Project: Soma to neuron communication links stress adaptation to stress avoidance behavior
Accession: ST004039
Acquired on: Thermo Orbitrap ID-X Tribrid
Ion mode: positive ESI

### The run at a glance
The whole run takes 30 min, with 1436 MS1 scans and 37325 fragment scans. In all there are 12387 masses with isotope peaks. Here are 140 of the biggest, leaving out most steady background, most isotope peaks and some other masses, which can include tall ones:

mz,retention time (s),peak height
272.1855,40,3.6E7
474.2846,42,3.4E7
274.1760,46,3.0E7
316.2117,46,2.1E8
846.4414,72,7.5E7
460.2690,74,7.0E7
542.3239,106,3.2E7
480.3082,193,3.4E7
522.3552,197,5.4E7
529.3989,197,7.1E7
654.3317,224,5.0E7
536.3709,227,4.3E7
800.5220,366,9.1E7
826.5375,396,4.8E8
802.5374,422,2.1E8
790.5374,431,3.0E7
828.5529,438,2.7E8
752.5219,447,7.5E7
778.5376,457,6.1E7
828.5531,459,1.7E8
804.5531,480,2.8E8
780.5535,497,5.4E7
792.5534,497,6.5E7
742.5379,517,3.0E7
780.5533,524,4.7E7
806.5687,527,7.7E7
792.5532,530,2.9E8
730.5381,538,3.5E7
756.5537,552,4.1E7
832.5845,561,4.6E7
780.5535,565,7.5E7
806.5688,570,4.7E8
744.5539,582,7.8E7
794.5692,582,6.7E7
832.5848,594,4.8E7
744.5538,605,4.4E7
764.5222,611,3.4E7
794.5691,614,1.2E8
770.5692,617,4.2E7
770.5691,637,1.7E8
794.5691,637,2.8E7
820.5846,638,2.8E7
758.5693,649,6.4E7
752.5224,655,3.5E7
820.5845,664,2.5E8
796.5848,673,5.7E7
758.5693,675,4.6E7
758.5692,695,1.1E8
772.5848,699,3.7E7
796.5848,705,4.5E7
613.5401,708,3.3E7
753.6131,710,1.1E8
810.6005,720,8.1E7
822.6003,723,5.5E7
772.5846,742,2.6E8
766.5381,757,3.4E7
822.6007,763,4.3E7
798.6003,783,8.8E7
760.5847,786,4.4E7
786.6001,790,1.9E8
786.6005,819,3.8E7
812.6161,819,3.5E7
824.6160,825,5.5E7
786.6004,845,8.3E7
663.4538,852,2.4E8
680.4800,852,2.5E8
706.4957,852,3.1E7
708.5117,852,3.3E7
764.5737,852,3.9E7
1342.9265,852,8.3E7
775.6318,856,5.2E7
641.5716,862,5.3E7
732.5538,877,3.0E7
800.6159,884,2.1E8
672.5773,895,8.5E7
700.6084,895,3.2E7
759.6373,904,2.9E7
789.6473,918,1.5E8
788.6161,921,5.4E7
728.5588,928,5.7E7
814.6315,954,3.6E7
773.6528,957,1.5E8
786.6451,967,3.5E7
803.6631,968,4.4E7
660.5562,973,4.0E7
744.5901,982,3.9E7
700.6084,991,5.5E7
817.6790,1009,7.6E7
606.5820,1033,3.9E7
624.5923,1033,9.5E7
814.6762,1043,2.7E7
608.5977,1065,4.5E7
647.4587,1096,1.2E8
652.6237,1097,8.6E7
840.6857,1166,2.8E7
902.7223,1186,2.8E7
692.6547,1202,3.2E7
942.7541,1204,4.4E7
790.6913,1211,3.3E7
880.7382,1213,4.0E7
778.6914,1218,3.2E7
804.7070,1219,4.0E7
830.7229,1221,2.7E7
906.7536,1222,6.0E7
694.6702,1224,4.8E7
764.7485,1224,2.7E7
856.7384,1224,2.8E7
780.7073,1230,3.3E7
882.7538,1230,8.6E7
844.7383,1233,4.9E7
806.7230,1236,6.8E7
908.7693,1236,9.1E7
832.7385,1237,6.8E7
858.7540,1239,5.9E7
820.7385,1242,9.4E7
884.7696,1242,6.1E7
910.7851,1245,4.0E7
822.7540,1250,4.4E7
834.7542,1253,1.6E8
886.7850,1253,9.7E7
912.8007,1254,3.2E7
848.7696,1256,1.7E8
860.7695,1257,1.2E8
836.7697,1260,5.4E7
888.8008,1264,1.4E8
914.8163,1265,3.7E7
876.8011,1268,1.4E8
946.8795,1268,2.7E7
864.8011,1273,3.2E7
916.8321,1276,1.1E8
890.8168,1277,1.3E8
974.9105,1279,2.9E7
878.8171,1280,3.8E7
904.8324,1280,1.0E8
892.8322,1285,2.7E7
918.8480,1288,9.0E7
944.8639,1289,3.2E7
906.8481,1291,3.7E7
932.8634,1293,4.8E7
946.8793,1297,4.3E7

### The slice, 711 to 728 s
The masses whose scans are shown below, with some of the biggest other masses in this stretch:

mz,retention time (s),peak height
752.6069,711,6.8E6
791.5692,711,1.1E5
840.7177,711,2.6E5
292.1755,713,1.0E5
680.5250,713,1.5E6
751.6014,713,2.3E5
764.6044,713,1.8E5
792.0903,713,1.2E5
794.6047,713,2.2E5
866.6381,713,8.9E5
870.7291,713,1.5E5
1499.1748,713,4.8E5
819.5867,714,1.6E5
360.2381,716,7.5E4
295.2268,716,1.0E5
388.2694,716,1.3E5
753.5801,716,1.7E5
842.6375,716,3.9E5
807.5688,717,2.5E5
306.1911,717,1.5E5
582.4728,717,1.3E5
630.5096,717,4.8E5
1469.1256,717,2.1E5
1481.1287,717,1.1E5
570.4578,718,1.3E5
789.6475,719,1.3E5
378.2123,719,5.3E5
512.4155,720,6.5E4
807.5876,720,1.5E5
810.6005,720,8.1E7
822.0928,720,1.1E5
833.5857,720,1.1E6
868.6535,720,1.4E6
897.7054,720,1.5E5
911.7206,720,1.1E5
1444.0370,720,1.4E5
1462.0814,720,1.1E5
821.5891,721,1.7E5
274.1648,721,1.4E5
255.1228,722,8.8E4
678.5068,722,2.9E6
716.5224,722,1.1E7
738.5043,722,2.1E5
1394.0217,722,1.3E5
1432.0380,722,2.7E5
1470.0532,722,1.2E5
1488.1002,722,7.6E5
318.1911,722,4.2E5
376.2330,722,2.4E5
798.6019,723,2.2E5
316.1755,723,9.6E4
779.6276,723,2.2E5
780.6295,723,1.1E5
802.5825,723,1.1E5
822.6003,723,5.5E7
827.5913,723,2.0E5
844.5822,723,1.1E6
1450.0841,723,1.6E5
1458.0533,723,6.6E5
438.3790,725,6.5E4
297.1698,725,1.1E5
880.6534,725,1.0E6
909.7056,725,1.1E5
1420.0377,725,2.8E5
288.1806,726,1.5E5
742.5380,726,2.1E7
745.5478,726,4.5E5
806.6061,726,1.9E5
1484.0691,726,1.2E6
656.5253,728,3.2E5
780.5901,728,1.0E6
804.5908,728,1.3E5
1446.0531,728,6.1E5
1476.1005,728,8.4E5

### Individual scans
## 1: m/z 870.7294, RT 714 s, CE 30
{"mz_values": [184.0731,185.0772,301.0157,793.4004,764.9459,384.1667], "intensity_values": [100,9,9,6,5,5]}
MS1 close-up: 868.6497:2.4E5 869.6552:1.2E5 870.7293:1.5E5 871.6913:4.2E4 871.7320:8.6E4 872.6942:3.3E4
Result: Best ion formula, uncertain: C51H101NO7P+. A better scan would help confirm this.

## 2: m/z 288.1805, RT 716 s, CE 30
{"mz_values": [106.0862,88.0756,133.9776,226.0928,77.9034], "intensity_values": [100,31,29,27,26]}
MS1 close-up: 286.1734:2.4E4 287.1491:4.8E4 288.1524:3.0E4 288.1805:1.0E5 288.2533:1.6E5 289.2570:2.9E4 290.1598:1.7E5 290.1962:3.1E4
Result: Best ion formula, uncertain: C14H26NO5+. The spectrum may be mixed.

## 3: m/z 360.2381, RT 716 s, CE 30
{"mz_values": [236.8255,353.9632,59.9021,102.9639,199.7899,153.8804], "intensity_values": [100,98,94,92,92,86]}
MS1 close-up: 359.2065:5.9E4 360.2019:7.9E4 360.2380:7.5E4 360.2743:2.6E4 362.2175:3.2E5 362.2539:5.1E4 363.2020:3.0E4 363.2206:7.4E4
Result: Best ion formula, uncertain: C18H34NO6+. This ion alone may not settle the call. Much of the strong signal is not assigned to this ion. The spectrum may be mixed.

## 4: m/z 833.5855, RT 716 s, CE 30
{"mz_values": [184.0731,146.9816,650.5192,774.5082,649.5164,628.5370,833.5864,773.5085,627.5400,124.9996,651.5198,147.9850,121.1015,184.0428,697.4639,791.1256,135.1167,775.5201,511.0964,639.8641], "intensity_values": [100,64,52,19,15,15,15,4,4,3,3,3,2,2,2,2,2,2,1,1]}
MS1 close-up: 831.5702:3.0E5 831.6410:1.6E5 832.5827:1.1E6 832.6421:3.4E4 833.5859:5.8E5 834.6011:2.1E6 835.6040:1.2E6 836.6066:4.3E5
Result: Composition C46H84NNaO8P+; not identified further. What was isolated is the M+1 isotope of that ion.

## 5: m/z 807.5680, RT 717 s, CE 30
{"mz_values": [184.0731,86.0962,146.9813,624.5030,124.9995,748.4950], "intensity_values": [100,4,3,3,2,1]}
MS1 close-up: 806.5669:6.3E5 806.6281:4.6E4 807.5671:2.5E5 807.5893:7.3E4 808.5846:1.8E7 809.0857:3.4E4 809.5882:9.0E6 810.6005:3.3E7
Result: Best ion formula, uncertain: C44H82NNaO8P+. What was isolated is the M+1 isotope of that ion.

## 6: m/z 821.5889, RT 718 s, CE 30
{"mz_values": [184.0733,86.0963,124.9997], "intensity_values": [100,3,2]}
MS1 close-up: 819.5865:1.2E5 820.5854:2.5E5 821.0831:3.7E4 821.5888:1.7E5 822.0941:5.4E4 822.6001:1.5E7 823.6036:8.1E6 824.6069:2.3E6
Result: Best ion formula, uncertain: C47H83NO8P+.

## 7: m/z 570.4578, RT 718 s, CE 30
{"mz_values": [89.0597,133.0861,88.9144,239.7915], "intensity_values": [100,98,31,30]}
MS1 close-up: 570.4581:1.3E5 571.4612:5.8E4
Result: Ion C29H64NO9+, likely [M+NH4]+ of C29H60O9; structure open. Class: Organooxygen compounds. A better scan would help confirm this.
Candidates for C29H60O9 [M+NH4]+, with the chance of each: CCCCCCCCCCCCCOCCOCCOCCOCCOCCOCCOCCOCCO (0.29); CC(C)CCCCCCCCCCOCCOCCOCCOCCOCCOCCOCCOCCO (0.04); CCCCCCCCCCCCOCC(C)OCCOCCOCCOCCOCCOCCOCCO (0.03); none of these (0.64)

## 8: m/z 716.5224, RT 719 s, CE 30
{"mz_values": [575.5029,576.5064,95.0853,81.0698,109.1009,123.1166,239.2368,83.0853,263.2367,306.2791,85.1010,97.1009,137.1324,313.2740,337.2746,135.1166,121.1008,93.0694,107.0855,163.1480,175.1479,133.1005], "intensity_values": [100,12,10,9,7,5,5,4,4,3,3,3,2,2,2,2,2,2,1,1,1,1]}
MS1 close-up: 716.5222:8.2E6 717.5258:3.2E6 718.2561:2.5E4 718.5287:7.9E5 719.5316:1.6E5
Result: Fragments are those of a phosphatidylethanolamine. Mass fits PE 34:2, C39H74NO8P, as [M+H]+.

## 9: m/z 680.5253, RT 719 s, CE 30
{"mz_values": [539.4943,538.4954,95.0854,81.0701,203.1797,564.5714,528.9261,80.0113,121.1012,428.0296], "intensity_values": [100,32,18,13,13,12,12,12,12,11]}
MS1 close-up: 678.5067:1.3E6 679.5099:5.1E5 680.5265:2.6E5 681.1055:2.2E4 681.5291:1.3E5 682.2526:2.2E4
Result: Best ion formula, uncertain: C43H70NO5+. A better scan would help confirm this.

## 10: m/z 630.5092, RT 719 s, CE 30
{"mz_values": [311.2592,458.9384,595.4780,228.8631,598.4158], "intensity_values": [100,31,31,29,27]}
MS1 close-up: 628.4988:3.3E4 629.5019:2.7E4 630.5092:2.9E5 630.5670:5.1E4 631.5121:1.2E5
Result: Best ion formula, uncertain: C39H68NO5+.

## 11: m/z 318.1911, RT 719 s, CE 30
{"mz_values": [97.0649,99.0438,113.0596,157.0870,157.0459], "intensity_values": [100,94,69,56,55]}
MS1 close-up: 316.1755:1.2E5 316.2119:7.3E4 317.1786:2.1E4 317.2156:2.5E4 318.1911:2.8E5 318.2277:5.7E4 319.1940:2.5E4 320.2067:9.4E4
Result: Composition C15H28NO6+; not identified further. A better scan would help confirm this.

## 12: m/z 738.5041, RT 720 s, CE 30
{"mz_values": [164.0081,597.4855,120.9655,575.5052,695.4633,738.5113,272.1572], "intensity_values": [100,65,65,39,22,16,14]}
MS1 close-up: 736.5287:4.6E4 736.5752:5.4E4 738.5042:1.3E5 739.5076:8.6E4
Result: Comes out with scan 8, and together they fit one molecule, C39H74NO8P, as [M+H]+ there and [M+Na]+ here. That would make the ion C39H74NNaO8P+.

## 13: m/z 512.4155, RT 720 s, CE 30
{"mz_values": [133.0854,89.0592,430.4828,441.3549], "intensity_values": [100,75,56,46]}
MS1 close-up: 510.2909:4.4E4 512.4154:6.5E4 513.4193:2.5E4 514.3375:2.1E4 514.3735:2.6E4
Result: Ion C26H58NO8+, likely [M+NH4]+ of C26H54O8; structure open.
Candidates for C26H54O8 [M+NH4]+, with the chance of each: Dodecylheptaglycol, CCCCCCCCCCCCOCCOCCOCCOCCOCCOCCOCCO (0.29); CCCCCCOCCOCCOCCOCCOCCOCCOCCOCCCCCC (0.10); CCCCCCCOCCOCCOCCOCCOCCOCCOCCOCCCCC (0.08); none of these (0.53)

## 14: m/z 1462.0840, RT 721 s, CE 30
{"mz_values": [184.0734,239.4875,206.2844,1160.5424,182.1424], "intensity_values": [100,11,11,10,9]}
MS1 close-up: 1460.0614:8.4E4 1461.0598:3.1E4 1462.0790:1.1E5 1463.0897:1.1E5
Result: A weak lead: PC 31:0, C39H78NO8P, [2M+Na]+. This ion alone may not settle the call.

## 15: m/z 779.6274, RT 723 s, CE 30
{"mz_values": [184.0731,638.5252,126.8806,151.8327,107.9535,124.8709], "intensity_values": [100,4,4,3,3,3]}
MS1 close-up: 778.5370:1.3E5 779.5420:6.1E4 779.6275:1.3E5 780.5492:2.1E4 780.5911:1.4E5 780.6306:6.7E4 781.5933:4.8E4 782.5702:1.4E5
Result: Ion C42H88N2O8P+, likely [M+NH4]+ of C42H84NO8P; structure open.

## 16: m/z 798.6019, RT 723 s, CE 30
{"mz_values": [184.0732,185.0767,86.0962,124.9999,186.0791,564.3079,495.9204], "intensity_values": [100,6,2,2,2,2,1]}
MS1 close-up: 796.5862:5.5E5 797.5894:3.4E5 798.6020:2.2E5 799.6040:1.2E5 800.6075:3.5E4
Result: Best ion formula, uncertain: C45H85NO8P+. Class: Glycerophospholipids.

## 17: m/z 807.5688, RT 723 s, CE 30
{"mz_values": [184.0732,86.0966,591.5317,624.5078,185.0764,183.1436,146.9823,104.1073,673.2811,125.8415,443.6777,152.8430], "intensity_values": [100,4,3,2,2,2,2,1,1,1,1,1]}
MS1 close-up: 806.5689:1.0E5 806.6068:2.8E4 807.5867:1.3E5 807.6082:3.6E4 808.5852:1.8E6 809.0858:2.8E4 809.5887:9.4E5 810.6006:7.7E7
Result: Best ion formula, uncertain: C44H82NNaO8P+. Class: Glycerophospholipids. What was isolated is the M+1 isotope of that ion.

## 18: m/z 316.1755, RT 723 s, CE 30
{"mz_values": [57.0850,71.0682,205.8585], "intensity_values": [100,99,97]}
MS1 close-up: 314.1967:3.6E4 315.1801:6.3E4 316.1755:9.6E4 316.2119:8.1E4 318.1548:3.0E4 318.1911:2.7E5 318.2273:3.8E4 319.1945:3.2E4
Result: Best ion formula, uncertain: C15H26NO6+. A better scan would help confirm this. Much of the strong signal is not assigned to this ion.

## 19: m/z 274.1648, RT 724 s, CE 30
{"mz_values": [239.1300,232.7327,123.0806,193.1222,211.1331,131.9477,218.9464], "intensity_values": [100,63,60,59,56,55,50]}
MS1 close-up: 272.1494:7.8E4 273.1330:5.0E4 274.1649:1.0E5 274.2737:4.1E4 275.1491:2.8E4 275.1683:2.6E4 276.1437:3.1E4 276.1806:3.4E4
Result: Best ion formula, uncertain: C13H24NO5+. A better scan would help confirm this.

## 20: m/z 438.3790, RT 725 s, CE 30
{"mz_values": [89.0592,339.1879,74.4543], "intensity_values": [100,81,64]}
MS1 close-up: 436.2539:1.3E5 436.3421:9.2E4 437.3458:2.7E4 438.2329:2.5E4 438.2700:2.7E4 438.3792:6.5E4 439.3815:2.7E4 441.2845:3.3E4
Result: Best ion formula, uncertain: C23H52NO6+. A better scan would help confirm this. Much of the strong signal is not assigned to this ion.

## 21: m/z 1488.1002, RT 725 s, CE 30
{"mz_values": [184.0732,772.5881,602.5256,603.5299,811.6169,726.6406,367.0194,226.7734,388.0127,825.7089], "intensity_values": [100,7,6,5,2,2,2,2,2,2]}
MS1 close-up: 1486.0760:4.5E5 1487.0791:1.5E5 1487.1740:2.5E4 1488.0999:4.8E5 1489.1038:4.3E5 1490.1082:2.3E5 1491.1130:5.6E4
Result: [2M+H]+ of C41H78NO8P; a weak lead is CCCCCCC=CCCCCCCCC(=O)OCC(COP(=O)(O)OCCN(C)C)OC(=O)CCCCCCCCC=CCCCCCCC or something close to it. Class: Glycerophospholipids. This ion alone may not settle the call.

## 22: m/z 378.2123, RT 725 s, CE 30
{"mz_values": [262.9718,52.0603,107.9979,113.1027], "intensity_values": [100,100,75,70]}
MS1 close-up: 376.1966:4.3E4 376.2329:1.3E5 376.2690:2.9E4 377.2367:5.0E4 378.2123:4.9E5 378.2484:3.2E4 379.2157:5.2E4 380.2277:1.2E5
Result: Best ion formula, uncertain: C17H32NO8+. A better scan would help confirm this. Much of the strong signal is not assigned to this ion.

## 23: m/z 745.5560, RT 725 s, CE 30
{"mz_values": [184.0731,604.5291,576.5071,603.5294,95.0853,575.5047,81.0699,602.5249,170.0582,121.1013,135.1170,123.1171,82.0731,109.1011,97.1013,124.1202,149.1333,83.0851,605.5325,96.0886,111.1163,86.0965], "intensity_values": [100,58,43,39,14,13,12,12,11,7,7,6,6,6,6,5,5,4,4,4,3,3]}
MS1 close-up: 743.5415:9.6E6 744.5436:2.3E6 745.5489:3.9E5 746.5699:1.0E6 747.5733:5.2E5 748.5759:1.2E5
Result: Composition C41H79NO8P+; not identified further. What was isolated is the M+1 isotope of that ion.

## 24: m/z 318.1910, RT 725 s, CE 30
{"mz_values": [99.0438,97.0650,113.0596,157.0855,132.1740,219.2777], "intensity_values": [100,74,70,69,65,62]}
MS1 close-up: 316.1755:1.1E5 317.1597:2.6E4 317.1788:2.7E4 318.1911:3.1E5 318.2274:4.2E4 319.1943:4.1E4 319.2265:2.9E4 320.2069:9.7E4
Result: Composition C15H28NO6+; not identified further. A better scan would help confirm this.

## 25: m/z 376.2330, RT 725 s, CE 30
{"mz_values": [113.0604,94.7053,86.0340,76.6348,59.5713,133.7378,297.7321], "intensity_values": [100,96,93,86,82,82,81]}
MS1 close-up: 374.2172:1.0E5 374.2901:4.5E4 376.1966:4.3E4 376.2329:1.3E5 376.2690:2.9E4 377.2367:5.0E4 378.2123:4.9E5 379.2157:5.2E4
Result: Best ion formula, uncertain: C18H34NO7+. A better scan would help confirm this. Much of the strong signal is not assigned to this ion.

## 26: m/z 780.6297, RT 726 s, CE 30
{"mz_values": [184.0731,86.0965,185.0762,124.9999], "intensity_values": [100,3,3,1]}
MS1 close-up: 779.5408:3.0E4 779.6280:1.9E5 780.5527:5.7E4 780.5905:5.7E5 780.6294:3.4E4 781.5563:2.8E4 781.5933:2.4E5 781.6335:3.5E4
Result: Probably PC 34:0, C42H84NO8P, as [M+NH4]+. What was isolated is the M+1 isotope of that ion. The spectrum may be mixed.

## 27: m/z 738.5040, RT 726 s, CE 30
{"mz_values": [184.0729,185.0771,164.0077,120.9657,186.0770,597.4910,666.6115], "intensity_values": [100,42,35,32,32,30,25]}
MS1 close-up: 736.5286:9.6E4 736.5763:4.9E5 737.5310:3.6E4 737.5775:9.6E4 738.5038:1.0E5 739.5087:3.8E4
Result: Appears at about the same time as scan 8, and the two masses fit one molecule, C39H74NO8P, as [M+H]+ there and [M+Na]+ here. That would make the ion C39H74NNaO8P+.

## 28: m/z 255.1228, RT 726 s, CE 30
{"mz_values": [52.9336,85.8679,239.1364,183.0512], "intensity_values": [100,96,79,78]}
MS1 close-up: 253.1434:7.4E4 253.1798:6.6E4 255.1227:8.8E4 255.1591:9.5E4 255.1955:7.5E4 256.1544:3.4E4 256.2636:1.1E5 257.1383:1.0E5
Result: Best ion formula, uncertain: C13H19O5+. A better scan would help confirm this. Much of the strong signal is not assigned to this ion. The spectrum may be mixed.

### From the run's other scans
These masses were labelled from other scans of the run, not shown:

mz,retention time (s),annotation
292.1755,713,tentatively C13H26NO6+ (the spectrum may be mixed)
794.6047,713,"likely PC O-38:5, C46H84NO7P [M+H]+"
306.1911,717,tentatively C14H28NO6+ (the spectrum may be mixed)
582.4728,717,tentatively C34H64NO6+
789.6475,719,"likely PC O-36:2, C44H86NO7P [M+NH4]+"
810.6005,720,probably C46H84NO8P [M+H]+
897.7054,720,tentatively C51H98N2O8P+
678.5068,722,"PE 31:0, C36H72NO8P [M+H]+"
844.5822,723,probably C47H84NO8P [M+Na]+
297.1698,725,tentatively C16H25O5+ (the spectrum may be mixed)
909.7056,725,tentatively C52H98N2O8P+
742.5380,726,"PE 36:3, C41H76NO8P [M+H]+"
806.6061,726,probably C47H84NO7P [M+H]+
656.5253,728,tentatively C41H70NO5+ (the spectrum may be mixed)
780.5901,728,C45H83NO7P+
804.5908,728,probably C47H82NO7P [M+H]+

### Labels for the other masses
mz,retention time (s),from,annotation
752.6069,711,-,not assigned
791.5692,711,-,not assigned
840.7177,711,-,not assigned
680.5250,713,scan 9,tentatively C43H70NO5+
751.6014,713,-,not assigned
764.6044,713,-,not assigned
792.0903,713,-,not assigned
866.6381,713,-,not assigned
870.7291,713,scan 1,tentatively C51H101NO7P+
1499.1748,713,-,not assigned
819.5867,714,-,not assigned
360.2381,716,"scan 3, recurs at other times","tentatively C18H34NO6+ (the spectrum may be mixed) (perhaps background, or a peak's tail)"
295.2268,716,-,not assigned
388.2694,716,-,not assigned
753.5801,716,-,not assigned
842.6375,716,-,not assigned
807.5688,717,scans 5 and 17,perhaps an isotope peak of C44H82NNaO8P+
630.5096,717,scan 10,tentatively C39H68NO5+
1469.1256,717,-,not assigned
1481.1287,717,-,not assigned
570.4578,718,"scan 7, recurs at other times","probably C29H60O9 [M+NH4]+ (perhaps background, or a peak's tail)"
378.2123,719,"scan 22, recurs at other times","tentatively C17H32NO8+ (the spectrum may be mixed) (perhaps background, or a peak's tail)"
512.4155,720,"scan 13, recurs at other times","probably C26H54O8 [M+NH4]+ (perhaps background, or a peak's tail)"
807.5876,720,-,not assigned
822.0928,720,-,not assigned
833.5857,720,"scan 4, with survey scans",probably an isotope peak of 832.5823
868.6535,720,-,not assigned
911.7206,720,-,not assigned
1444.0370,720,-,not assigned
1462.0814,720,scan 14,"tentatively PC 31:0, C39H78NO8P [2M+Na]+"
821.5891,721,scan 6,perhaps an isotope peak of C47H83NO8P+
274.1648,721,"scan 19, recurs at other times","tentatively C13H24NO5+ (perhaps background, or a peak's tail)"
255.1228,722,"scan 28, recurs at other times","tentatively C13H19O5+ (the spectrum may be mixed) (perhaps background, or a peak's tail)"
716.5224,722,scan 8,"PE 34:2, C39H74NO8P [M+H]+"
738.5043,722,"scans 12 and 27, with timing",probably [M+Na]+ of the molecule that gives 716.5224 (PE 34:2)
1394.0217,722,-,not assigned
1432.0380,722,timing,probably [2M+H]+ of the molecule that gives 716.5224 (PE 34:2)
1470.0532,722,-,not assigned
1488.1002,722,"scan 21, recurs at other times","tentatively CCCCCCC=CCCCCCCCC(=O)OCC(COP(=O)(O)OCCN(C)C)OC(=O)CCCCCCCCC=CCCCCCCC or an isomer, C41H78NO8P [2M+H]+ (perhaps background, or a peak's tail)"
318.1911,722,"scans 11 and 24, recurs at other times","probably C15H28NO6+ (perhaps background, or a peak's tail)"
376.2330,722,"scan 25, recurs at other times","tentatively C18H34NO7+ (the spectrum may be mixed) (perhaps background, or a peak's tail)"
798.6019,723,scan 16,tentatively C45H85NO8P+
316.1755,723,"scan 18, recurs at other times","tentatively C15H26NO6+ (the spectrum may be mixed) (perhaps background, or a peak's tail)"
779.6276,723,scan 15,probably C42H84NO8P [M+NH4]+
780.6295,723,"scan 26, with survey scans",probably an isotope peak of 779.6276
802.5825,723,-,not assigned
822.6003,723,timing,probably [M+H]+ of the molecule that gives 844.5822 (C47H84NO8P)
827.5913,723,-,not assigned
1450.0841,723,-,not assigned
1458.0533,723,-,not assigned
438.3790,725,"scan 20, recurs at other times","tentatively C23H52NO6+ (the spectrum may be mixed) (perhaps background, or a peak's tail)"
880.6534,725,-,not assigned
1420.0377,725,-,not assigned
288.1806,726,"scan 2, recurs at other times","tentatively C14H26NO5+ (the spectrum may be mixed) (perhaps background, or a peak's tail)"
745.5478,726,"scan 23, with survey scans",probably an isotope peak of 742.5380
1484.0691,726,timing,probably [2M+H]+ of the molecule that gives 742.5380 (PE 36:3)
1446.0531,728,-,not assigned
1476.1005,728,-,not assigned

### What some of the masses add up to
- At 722 s, 3 masses probably come from one molecule, PE 34:2 (C39H74NO8P): 716.5224 [M+H]+, 738.5043 [M+Na]+ and 1432.0380 [2M+H]+.
- At 723 s, 2 masses probably come from one molecule, C47H84NO8P: 844.5822 [M+Na]+ and 822.6003 [M+H]+.
- At 726 s, 2 masses probably come from one molecule, PE 36:3 (C41H76NO8P): 742.5380 [M+H]+ and 1484.0691 [2M+H]+.